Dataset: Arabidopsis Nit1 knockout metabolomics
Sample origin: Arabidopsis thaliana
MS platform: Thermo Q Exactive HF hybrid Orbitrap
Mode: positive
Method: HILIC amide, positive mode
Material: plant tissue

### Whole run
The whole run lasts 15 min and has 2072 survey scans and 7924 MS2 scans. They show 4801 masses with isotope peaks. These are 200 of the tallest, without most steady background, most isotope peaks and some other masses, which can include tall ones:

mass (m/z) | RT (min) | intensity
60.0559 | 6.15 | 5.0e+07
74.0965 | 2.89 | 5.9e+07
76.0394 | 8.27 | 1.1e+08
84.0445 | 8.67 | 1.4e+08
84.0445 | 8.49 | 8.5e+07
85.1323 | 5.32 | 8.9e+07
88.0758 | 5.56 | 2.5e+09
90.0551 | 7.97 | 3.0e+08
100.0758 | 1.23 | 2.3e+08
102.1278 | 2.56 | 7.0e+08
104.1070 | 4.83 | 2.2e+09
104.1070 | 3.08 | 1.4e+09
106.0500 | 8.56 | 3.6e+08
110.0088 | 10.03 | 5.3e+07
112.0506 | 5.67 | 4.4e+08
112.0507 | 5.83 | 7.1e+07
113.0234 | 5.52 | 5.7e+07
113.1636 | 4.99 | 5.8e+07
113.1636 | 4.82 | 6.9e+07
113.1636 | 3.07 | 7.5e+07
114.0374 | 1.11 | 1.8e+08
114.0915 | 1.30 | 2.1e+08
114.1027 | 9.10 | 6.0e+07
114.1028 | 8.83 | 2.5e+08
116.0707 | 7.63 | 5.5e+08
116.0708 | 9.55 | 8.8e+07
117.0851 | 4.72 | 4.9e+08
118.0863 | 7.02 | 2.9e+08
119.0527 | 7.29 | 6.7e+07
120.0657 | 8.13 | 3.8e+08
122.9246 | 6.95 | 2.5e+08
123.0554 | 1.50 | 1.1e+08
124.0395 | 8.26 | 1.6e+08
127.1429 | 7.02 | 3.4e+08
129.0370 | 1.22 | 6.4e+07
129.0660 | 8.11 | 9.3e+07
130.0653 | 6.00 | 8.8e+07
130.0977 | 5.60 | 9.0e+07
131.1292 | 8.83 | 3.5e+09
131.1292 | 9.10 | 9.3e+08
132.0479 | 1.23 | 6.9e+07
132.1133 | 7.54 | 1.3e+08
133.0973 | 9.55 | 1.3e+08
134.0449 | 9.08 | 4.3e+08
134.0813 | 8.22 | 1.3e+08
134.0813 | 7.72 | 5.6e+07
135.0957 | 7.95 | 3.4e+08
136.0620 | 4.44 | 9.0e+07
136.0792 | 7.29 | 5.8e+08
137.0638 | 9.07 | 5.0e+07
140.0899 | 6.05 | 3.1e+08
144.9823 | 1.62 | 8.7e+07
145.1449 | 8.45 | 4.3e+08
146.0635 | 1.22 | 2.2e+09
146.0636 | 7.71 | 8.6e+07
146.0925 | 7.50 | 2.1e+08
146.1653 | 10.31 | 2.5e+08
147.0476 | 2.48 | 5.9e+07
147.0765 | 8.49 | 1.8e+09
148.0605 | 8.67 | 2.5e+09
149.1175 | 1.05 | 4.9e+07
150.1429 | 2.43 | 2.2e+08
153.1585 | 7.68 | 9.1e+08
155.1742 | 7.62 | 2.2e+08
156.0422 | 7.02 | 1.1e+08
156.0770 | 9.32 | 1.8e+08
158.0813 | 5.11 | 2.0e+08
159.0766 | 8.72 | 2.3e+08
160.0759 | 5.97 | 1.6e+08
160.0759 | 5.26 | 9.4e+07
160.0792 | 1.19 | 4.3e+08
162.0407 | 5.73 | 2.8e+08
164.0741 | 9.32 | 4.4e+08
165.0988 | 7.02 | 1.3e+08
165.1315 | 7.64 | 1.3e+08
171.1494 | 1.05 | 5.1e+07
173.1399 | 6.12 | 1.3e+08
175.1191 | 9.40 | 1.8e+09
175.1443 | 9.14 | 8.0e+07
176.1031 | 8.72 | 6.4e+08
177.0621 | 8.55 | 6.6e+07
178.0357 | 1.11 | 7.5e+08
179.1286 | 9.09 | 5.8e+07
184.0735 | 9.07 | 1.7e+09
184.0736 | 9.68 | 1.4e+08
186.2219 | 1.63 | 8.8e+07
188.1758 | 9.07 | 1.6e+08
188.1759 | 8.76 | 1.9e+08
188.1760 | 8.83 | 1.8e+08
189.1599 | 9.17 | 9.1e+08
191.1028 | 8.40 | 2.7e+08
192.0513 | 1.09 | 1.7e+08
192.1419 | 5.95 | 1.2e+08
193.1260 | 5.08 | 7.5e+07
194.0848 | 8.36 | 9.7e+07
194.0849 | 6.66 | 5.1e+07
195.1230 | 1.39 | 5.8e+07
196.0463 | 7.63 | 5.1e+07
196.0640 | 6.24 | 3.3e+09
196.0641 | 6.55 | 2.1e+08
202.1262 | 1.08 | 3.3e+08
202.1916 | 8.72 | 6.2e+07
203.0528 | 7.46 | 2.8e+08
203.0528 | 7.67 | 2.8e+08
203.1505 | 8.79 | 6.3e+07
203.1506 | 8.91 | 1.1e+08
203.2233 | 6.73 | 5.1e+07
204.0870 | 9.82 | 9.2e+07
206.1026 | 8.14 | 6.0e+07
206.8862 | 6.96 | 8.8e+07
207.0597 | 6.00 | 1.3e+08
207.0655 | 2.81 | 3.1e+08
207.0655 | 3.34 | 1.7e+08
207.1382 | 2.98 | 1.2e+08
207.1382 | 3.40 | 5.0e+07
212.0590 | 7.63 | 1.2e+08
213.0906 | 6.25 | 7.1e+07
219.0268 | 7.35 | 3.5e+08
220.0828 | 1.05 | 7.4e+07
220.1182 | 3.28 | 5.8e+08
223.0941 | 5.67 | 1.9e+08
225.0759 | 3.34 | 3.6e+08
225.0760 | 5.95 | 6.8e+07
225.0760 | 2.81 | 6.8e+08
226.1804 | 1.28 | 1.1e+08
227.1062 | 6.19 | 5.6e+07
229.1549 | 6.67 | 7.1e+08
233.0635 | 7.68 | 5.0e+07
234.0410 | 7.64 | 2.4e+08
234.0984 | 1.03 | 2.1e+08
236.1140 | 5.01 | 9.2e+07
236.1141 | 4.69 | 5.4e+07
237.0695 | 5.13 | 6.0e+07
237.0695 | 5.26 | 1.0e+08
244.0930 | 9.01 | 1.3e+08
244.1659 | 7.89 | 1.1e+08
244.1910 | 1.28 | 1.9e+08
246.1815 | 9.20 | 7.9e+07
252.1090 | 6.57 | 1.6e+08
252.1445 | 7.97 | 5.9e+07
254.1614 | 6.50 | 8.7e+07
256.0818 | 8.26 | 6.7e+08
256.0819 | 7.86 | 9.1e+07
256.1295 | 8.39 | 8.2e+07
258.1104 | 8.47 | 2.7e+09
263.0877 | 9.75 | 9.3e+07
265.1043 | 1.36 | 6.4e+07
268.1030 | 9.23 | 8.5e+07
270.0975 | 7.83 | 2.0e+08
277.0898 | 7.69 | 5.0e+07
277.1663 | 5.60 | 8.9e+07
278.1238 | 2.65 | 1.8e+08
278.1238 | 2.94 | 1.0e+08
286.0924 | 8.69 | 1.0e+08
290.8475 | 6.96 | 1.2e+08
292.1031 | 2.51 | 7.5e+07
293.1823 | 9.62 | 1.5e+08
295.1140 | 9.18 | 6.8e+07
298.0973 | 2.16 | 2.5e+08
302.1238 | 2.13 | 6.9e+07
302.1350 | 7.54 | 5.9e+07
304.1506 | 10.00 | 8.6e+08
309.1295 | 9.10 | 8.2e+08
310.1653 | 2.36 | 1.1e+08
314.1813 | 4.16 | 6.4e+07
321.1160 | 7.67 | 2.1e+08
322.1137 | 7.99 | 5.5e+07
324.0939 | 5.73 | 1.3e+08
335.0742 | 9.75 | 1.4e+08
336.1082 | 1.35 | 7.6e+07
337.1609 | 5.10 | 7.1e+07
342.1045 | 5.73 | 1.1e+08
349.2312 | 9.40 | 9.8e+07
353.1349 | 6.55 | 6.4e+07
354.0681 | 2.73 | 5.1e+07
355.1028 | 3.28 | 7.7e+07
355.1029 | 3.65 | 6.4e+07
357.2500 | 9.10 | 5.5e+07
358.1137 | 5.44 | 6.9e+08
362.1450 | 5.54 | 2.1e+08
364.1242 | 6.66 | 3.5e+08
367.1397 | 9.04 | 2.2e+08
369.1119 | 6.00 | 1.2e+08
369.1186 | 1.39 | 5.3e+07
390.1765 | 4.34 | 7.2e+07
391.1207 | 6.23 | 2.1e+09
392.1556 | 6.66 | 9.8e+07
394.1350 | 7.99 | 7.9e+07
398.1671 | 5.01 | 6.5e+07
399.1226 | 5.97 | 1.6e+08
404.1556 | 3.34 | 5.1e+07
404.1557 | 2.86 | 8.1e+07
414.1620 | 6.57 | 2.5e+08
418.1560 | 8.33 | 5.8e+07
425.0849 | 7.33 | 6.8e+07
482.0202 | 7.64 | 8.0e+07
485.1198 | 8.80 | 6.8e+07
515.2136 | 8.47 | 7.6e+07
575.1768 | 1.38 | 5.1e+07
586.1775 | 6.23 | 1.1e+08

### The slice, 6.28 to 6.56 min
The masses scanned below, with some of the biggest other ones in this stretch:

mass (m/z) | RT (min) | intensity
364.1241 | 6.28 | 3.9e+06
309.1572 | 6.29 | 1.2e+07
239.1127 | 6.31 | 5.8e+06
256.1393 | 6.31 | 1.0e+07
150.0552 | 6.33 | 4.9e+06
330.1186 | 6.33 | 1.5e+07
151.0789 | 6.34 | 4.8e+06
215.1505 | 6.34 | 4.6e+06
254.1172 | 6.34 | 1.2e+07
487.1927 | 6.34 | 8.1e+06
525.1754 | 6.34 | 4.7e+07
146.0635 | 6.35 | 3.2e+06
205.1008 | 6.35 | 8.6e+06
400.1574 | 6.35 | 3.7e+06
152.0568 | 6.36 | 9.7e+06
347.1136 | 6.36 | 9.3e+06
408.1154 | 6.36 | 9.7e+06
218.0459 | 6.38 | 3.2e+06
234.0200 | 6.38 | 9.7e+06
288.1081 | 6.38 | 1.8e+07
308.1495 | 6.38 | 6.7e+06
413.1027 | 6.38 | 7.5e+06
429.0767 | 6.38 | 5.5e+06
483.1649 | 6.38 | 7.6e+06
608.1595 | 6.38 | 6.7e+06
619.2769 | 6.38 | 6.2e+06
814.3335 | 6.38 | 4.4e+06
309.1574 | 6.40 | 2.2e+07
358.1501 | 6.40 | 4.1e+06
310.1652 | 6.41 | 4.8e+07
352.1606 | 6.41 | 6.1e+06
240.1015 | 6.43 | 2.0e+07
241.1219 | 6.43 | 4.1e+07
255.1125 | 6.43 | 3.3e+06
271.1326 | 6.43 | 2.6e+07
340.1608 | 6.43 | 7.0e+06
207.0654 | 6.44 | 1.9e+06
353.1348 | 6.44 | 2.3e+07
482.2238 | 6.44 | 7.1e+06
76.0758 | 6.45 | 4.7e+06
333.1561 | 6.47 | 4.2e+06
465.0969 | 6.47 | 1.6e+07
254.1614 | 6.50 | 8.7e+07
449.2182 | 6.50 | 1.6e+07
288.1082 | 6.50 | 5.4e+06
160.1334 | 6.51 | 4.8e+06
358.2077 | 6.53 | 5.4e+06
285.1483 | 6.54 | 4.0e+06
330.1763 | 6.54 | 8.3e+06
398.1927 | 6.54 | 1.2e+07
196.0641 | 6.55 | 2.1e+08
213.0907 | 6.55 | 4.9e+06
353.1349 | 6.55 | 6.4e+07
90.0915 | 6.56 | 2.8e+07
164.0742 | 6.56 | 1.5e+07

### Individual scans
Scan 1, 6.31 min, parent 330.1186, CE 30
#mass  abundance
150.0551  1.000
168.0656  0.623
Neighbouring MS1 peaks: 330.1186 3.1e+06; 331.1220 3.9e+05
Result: Likely formula C14H19NO8 ([M+H]+, ion C14H20NO8+). Confidence 0.96.
Peak assignments: m/z 168.0656 C8H10NO3+ | m/z 150.0551 C8H8NO2+

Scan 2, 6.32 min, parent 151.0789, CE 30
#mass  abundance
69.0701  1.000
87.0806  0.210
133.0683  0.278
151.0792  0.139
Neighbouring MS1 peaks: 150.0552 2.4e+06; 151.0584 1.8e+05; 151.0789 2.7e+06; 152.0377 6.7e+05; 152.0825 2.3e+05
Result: Ion formula C6H15O2S+; adduct and structure open. Confidence 1.00.
Peak assignments: m/z 151.0792 C6H15O2S+ (precursor) | m/z 133.0683 C6H13OS+ (loss of H2O) | m/z 87.0806 C5H11O+ (loss of CH4OS) | m/z 69.0701 C5H9+

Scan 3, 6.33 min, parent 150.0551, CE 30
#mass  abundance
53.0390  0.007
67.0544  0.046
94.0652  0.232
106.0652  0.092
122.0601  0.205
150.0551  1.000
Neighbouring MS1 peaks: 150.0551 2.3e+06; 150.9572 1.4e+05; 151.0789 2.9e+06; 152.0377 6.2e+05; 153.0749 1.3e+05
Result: Elutes with scan 1, which has this ion among its fragments, so it may be a piece formed before the scan. Going by this scan only: Ion formula C8H8NO2+; adduct and structure open. Confidence 1.00. Likely class: Pyridines and derivatives.
Peak assignments: m/z 150.0551 C8H8NO2+ (precursor) | m/z 122.0601 C7H8NO+ (loss of CO) | m/z 106.0652 C7H8N+ (loss of CO2) | m/z 94.0652 C6H8N+ (loss of C2O2) | m/z 67.0544 C5H7+ (loss of C3HNO2)

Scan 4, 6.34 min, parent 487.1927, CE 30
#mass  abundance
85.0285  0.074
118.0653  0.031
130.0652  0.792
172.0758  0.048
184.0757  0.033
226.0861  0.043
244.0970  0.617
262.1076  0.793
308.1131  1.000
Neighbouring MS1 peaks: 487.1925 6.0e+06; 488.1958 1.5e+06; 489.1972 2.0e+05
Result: Ion formula C21H31N2O11+; adduct and structure open. Confidence 1.00.
Peak assignments: m/z 308.1131 C15H18NO6+ | m/z 262.1076 C14H16NO4+ | m/z 244.0970 C14H14NO3+ | m/z 226.0861 C14H12NO2+ | m/z 172.0758 C11H10NO+ | m/z 130.0652 C9H8N+ | m/z 85.0285 C4H5O2+

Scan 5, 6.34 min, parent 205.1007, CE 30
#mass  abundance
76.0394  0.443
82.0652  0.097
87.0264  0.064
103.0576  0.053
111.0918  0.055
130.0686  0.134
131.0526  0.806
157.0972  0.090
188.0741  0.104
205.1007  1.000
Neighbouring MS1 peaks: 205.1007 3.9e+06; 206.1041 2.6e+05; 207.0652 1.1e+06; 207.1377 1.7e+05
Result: Ion formula C8H17N2O2S+; adduct and structure open. Confidence 0.99. Likely class: Carboxylic acids and derivatives.
Peak assignments: m/z 205.1007 C8H17N2O2S+ (precursor) | m/z 188.0741 C8H14NO2S+ (loss of NH3) | m/z 157.0972 C7H13N2O2+ (loss of CH4S) | m/z 131.0526 C6H11OS+ (loss of C2H6N2O) | m/z 130.0686 C6H12NS+ (loss of C2H5NO2) | m/z 111.0918 C6H11N2+ (loss of C2H6O2S) | m/z 103.0576 C5H11S+ | m/z 87.0264 C4H7S+ | m/z 82.0652 C5H8N+ | m/z 76.0394 C2H6NO2+

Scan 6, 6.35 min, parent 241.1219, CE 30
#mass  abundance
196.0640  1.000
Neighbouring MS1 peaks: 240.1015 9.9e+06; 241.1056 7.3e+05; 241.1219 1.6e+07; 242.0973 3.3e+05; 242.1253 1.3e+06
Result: Ion formula C8H21N2O4S+; adduct and structure open. This scan alone may not settle the call. Confidence 0.92.
Peak assignments: m/z 196.0640 C6H14NO4S+ (loss of C2H7N)

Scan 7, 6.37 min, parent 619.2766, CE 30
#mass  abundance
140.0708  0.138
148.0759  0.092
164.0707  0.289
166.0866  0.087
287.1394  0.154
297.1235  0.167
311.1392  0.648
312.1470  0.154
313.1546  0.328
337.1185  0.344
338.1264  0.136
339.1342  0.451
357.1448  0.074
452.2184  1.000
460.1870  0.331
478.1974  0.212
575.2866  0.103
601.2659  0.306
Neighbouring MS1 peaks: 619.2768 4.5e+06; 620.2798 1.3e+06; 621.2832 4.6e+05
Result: Likely formula C33H38N4O8 ([M+H]+, ion C33H39N4O8+). Confidence 0.98. Likely class: Tetrapyrroles and derivatives.
Peak assignments: m/z 601.2659 C33H37N4O7+ (loss of H2O) | m/z 575.2866 C32H39N4O6+ (loss of CO2) | m/z 478.1974 C26H28N3O6+ | m/z 460.1870 C26H26N3O5+ | m/z 452.2184 C25H30N3O5+ | m/z 357.1448 C19H21N2O5+ | m/z 339.1342 C19H19N2O4+ | m/z 338.1264 C19H18N2O4+• | m/z 337.1185 C19H17N2O4+ | m/z 313.1546 C18H21N2O3+ | m/z 312.1470 C18H20N2O3+• | m/z 311.1392 C18H19N2O3+ | m/z 297.1235 C17H17N2O3+ | m/z 287.1394 C16H19N2O3+ | m/z 166.0866 C9H12NO2+ | m/z 164.0707 C9H10NO2+ | m/z 148.0759 C9H10NO+ | m/z 140.0708 C7H10NO2+
Possible structures for C33H38N4O8 [M+H]+ (probability): C=CC1=C(C)C(Cc2[nH]c(C3c4[nH]c(CC5NC(=O)C(C)=C5CCO)c(C)c4C(=O)C3C(=O)O)c(CCC(=O)O)c2C)NC1=O (in silico) 0.17 | other 0.83

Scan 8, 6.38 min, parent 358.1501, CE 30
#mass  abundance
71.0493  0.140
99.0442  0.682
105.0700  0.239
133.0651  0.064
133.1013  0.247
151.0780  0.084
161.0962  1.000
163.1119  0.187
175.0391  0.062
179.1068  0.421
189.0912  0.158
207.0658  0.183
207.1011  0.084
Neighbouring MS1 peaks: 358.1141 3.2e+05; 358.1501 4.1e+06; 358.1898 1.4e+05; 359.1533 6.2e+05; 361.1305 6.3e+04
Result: Likely formula C16H20O8 ([M+NH4]+, ion C16H24NO8+). Confidence 0.98.
Peak assignments: m/z 207.1011 C12H15O3+ | m/z 207.0658 C11H11O4+ | m/z 189.0912 C12H13O2+ | m/z 179.1068 C11H15O2+ | m/z 175.0391 C10H7O3+ | m/z 163.1119 C11H15O+ | m/z 161.0962 C11H13O+ | m/z 133.1013 C10H13+ | m/z 133.0651 C9H9O+ | m/z 105.0700 C8H9+ | m/z 99.0442 C5H7O2+ | m/z 71.0493 C4H7O+

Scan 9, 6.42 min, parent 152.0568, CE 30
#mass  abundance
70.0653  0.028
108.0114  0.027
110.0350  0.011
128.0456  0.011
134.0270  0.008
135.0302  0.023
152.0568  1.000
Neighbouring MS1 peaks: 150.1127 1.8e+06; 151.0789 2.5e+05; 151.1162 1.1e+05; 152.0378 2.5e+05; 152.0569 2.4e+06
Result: Ion formula C5H6N5O+; adduct and structure open.

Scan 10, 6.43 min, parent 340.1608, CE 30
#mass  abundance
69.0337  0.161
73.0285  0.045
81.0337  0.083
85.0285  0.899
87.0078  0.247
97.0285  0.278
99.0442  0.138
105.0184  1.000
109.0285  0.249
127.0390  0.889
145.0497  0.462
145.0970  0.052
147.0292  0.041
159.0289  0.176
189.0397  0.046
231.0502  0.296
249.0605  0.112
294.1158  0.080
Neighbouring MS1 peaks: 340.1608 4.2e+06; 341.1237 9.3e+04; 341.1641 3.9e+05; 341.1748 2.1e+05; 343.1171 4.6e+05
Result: Likely formula C13H22O9 ([M+NH4]+, ion C13H26NO9+). Confidence 0.99.
Peak assignments: m/z 159.0289 C6H7O5+ | m/z 147.0292 C5H7O5+ | m/z 145.0497 C6H9O4+ | m/z 127.0390 C6H7O3+ | m/z 109.0285 C6H5O2+ | m/z 105.0184 C3H5O4+ | m/z 99.0442 C5H7O2+ | m/z 97.0285 C5H5O2+ | m/z 87.0078 C3H3O3+ | m/z 85.0285 C4H5O2+ | m/z 81.0337 C5H5O+ | m/z 73.0285 C3H5O2+ | m/z 69.0337 C4H5O+
Possible structures for C13H22O9 [M+NH4]+ (probability): CCCCOC1OC(COC(=O)CC(=O)O)C(O)C(O)C1O (in silico) 0.11 | CC(C)COC1OC(COC(=O)CC(=O)O)C(O)C(O)C1O (in silico) 0.03 | other 0.86

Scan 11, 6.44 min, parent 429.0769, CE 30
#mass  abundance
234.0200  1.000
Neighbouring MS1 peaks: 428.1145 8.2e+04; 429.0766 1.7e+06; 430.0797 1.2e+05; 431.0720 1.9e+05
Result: Ion formula probably C12H26KN2O8S2+. This ion alone may not settle the call. Confidence 0.82.
Peak assignments: m/z 234.0200 C6H13KNO4S+

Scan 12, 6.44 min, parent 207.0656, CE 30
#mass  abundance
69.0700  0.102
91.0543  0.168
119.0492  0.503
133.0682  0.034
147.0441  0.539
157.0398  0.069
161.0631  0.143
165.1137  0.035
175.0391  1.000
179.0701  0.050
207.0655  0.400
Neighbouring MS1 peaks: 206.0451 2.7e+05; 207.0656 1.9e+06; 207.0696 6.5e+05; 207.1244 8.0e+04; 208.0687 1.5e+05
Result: Ion formula C11H11O4+; adduct and structure open. Confidence 1.00. Likely class: Cinnamic acids and derivatives. Possibly formed in the source.
Peak assignments: m/z 207.0655 C11H11O4+ (precursor) | m/z 179.0701 C10H11O3+ (loss of CO) | m/z 175.0391 C10H7O3+ (loss of CH4O) | m/z 147.0441 C9H7O2+ (loss of C2H4O2) | m/z 119.0492 C8H7O+ (loss of C3H4O3) | m/z 91.0543 C7H7+

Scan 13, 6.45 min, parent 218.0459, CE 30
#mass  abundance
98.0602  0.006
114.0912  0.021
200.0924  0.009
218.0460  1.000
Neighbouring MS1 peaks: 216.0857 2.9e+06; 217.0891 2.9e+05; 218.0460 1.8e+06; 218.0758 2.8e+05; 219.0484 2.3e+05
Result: [M+Na]+ of C6H13NO4S; probably MES, O=S(=O)(O)CCN1CCOCC1 or a near isomer. This scan alone may not settle the call. Confidence 0.73.
Peak assignments: m/z 218.0460 C6H13NNaO4S+ (precursor) | m/z 114.0912 C6H12NO+ | m/z 98.0602 C5H8NO+
Possible structures for C6H13NO4S [M+Na]+ (probability): MES, O=S(=O)(O)CCN1CCOCC1 0.16 | other 0.84

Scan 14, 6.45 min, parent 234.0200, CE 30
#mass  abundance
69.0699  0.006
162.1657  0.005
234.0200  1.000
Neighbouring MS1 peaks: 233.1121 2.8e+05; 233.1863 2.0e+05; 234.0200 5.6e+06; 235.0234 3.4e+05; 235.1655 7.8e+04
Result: Appears at about the same time as scan 13, and together they fit one molecule, C6H13NO4S, as [M+Na]+ there and [M+K]+ here. Best structure, with high confidence: MES, O=S(=O)(O)CCN1CCOCC1 (C6H13NO4S, [M+K]+). Confidence 0.92. Likely class: Oxazinanes. This ion alone may not settle the call.
Peak assignments: m/z 234.0200 C6H13KNO4S+ (precursor) | m/z 69.0699 C5H9+

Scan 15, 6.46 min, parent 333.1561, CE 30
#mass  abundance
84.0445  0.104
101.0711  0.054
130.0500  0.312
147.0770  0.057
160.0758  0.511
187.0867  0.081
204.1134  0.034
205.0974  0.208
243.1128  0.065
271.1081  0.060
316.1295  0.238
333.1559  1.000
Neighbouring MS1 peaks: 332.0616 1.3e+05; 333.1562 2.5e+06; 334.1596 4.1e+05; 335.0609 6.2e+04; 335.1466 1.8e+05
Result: Likely formula C16H20N4O4 ([M+H]+, ion C16H21N4O4+). Confidence 0.86. Likely class: Carboxylic acids and derivatives.
Peak assignments: m/z 333.1559 C16H21N4O4+ (precursor) | m/z 316.1295 C16H18N3O4+ (loss of NH3) | m/z 271.1081 C15H15N2O3+ (loss of CH6N2O) | m/z 243.1128 C14H15N2O2+ (loss of C2H6N2O2) | m/z 205.0974 C11H13N2O2+ | m/z 204.1134 C11H14N3O+ | m/z 187.0867 C11H11N2O+ | m/z 160.0758 C10H10NO+ | m/z 147.0770 C5H11N2O3+ | m/z 130.0500 C5H8NO3+ | m/z 101.0711 C4H9N2O+ | m/z 84.0445 C4H6NO+

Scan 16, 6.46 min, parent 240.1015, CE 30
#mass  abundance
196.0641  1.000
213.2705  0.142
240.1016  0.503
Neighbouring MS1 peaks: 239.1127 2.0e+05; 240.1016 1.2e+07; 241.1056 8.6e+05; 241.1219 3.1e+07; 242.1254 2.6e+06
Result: Tentative formulas, best first: C7H18N3O4S+ 0.63. The first would be C7H17N3O4S as [M+H]+.

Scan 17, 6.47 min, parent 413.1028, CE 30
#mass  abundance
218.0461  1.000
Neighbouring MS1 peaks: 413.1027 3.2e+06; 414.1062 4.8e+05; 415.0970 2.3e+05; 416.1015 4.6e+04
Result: Appears at about the same time as scan 13, and the two masses fit one molecule, C6H13NO4S, as [M+Na]+ there and [2M+Na]+ here. [2M+Na]+ of C6H13NO4S; a weak lead is MES, O=S(=O)(O)CCN1CCOCC1 or something close to it. This ion alone may not settle the call. Confidence 0.65.
Peak assignments: m/z 218.0461 C6H13NNaO4S+

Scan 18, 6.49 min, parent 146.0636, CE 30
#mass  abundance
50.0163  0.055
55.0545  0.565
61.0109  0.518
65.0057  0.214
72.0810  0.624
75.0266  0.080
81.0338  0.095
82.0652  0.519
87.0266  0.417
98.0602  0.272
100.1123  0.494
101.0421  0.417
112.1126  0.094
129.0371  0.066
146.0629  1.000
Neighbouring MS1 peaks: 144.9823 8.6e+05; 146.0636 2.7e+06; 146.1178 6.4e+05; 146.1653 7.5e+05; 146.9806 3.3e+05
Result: Ion formula C6H12NOS+; adduct and structure open. Confidence 1.00. Likely class: Sulfoxides.
Peak assignments: m/z 146.0629 C6H12NOS+ (precursor) | m/z 129.0371 C6H9OS+ (loss of NH3) | m/z 101.0421 C5H9S+ (loss of CH3NO) | m/z 98.0602 C5H8NO+ (loss of CH4S) | m/z 87.0266 C4H7S+ (loss of C2H5NO) | m/z 82.0652 C5H8N+ (loss of CH4OS) | m/z 81.0338 C5H5O+ | m/z 75.0266 C3H7S+ (loss of C3H5NO) | m/z 72.0810 C4H10N+ (loss of C2H2OS) | m/z 65.0057 CH5OS+ (loss of C5H7N) | m/z 61.0109 C2H5S+ (loss of C4H7NO) | m/z 55.0545 C4H7+ (loss of C2H5NOS)

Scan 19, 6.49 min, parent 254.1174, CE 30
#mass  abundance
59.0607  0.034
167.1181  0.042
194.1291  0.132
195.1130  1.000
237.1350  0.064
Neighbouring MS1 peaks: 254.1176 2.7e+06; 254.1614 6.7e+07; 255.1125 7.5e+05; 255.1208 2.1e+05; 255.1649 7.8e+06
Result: Ion formula probably C8H20N3O4S+. This scan alone may not settle the call. The spectrum may be mixed.

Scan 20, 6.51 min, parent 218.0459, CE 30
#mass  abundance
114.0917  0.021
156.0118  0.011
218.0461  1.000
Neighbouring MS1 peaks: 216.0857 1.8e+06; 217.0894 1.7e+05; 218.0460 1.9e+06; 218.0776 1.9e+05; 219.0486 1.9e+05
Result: [M+Na]+ of C6H13NO4S; probably MES, O=S(=O)(O)CCN1CCOCC1 or a near isomer. This scan alone may not settle the call. Confidence 0.73.
Peak assignments: m/z 218.0461 C6H13NNaO4S+ (precursor) | m/z 114.0917 C6H12NO+
Possible structures for C6H13NO4S [M+Na]+ (probability): MES, O=S(=O)(O)CCN1CCOCC1 0.16 | other 0.84

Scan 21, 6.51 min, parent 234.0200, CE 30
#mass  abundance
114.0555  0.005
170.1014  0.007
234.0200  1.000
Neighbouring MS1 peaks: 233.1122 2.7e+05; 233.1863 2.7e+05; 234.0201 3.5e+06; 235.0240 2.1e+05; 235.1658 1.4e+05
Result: Comes out with scan 13, and together they fit one molecule, C6H13NO4S, as [M+Na]+ there and [M+K]+ here. So this ion is probably C6H13KNO4S+.

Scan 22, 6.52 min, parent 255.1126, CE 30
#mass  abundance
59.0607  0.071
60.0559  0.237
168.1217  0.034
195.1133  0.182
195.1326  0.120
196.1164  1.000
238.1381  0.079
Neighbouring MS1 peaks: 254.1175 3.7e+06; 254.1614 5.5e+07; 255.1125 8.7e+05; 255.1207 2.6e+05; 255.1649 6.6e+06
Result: Small ions: 59.0607 C2H7N2+. Tentative formulas, best first: C7H19N4O4S+ 0.09. The spectrum may be mixed.

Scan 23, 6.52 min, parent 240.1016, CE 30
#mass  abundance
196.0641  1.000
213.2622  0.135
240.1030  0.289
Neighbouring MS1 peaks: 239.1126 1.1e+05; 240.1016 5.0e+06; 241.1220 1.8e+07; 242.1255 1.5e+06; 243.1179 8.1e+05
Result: Tentative formulas, best first: C7H18N3O4S+ 0.58. The first would be C7H17N3O4S as [M+H]+.

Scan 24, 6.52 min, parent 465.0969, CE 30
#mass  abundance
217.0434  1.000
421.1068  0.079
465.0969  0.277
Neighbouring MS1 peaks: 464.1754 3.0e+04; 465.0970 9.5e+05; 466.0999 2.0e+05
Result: [M+H]+ of C20H20N2O9S; a weak lead is Hydroxycamalexin-#1 O-Malonylhexoside, O=C(O)CC(=O)OCC1OC(Oc2ccc3[nH]cc(-c4nccs4)c3c2)C(O)C(O)C1O or something close to it. Confidence 0.66. Likely class: Indoles and derivatives.
Peak assignments: m/z 465.0969 C20H21N2O9S+ (precursor) | m/z 421.1068 C19H21N2O7S+ (loss of CO2) | m/z 217.0434 C11H9N2OS+

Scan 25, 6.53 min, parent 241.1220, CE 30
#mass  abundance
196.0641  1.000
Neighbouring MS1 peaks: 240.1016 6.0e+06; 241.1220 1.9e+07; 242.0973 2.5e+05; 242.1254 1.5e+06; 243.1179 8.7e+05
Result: Ion formula C8H21N2O4S+; adduct and structure open. This scan alone may not settle the call. Confidence 0.92.
Peak assignments: m/z 196.0641 C6H14NO4S+ (loss of C2H7N)

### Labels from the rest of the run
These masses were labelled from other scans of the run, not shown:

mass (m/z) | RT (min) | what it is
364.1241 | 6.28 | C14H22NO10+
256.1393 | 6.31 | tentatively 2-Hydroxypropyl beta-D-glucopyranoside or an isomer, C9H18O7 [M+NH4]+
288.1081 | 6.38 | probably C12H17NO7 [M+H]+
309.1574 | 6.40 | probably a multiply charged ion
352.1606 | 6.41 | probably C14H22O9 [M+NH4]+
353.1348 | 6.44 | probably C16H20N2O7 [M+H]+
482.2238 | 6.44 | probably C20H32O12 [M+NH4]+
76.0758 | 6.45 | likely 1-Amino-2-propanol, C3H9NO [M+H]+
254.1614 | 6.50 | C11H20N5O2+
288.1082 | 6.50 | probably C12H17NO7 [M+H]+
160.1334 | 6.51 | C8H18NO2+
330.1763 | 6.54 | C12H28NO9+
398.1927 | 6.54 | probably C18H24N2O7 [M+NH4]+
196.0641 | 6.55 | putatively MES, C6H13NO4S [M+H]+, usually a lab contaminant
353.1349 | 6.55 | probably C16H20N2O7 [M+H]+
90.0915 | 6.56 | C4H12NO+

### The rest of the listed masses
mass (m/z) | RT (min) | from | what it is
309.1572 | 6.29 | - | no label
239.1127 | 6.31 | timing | probably [M+H]+ of the molecule that gives 256.1393 (tentatively 2-Hydroxypropyl beta-D-glucopyranoside or an isomer)
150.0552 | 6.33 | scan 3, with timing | C8H8NO2+, probably an in-source fragment of the molecule that gives 330.1186 (C14H19NO8)
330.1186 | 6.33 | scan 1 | probably C14H19NO8 [M+H]+
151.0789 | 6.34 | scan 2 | C6H15O2S+
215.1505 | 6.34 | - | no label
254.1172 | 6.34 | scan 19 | tentatively C8H20N3O4S+ (the spectrum may be mixed)
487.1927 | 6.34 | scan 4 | C21H31N2O11+
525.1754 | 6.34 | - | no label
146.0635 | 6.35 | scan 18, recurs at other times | C6H12NOS+ (perhaps background, or a peak's tail)
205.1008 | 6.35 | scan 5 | C8H17N2O2S+
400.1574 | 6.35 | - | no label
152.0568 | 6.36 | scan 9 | probably C5H6N5O+
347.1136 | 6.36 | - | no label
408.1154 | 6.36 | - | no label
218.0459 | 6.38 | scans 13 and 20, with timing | probably [M+Na]+ of the molecule that gives 234.0200 (likely MES), usually a lab contaminant
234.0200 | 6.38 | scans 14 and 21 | likely MES, C6H13NO4S [M+K]+, usually a lab contaminant
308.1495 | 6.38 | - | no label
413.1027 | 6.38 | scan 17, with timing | probably [2M+Na]+ of the molecule that gives 234.0200 (likely MES), usually a lab contaminant
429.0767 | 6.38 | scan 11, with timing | probably [2M+K]+ of the molecule that gives 234.0200 (likely MES), usually a lab contaminant
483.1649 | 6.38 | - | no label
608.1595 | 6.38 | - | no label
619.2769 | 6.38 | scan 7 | probably C33H38N4O8 [M+H]+
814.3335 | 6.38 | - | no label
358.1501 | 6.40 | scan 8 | probably C16H20O8 [M+NH4]+
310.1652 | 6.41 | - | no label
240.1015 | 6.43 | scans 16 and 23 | no label
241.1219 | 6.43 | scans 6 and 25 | probably C8H21N2O4S+
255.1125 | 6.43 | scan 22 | no label
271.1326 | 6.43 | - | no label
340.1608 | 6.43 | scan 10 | probably C13H22O9 [M+NH4]+
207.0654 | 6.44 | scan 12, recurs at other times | C11H11O4+ (perhaps background, or a peak's tail)
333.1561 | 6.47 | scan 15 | probably C16H20N4O4 [M+H]+
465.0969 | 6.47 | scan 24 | tentatively Hydroxycamalexin-#1 O-Malonylhexoside or an isomer, C20H20N2O9S [M+H]+
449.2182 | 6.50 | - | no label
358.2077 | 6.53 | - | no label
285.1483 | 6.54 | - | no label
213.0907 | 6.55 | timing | probably [M+NH4]+ of the molecule that gives 196.0641 (putatively MES), usually a lab contaminant
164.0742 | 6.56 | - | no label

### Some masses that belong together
- At 6.31 min, 2 masses probably come from one molecule, tentatively 2-Hydroxypropyl beta-D-glucopyranoside or an isomer (C9H18O7): 256.1393 [M+NH4]+ and 239.1127 [M+H]+.
- At 6.33 min, 2 masses probably come from one molecule, C14H19NO8: 330.1186 [M+H]+ and 150.0552 fragment.
- At 6.38 min, 4 masses probably come from one molecule, likely MES (C6H13NO4S), usually a lab contaminant: 234.0200 [M+K]+, 218.0459 [M+Na]+, 413.1027 [2M+Na]+ and 429.0767 [2M+K]+.
- At 6.55 min, 2 masses probably come from one molecule, putatively MES (C6H13NO4S), usually a lab contaminant: 196.0641 [M+H]+ and 213.0907 [M+NH4]+.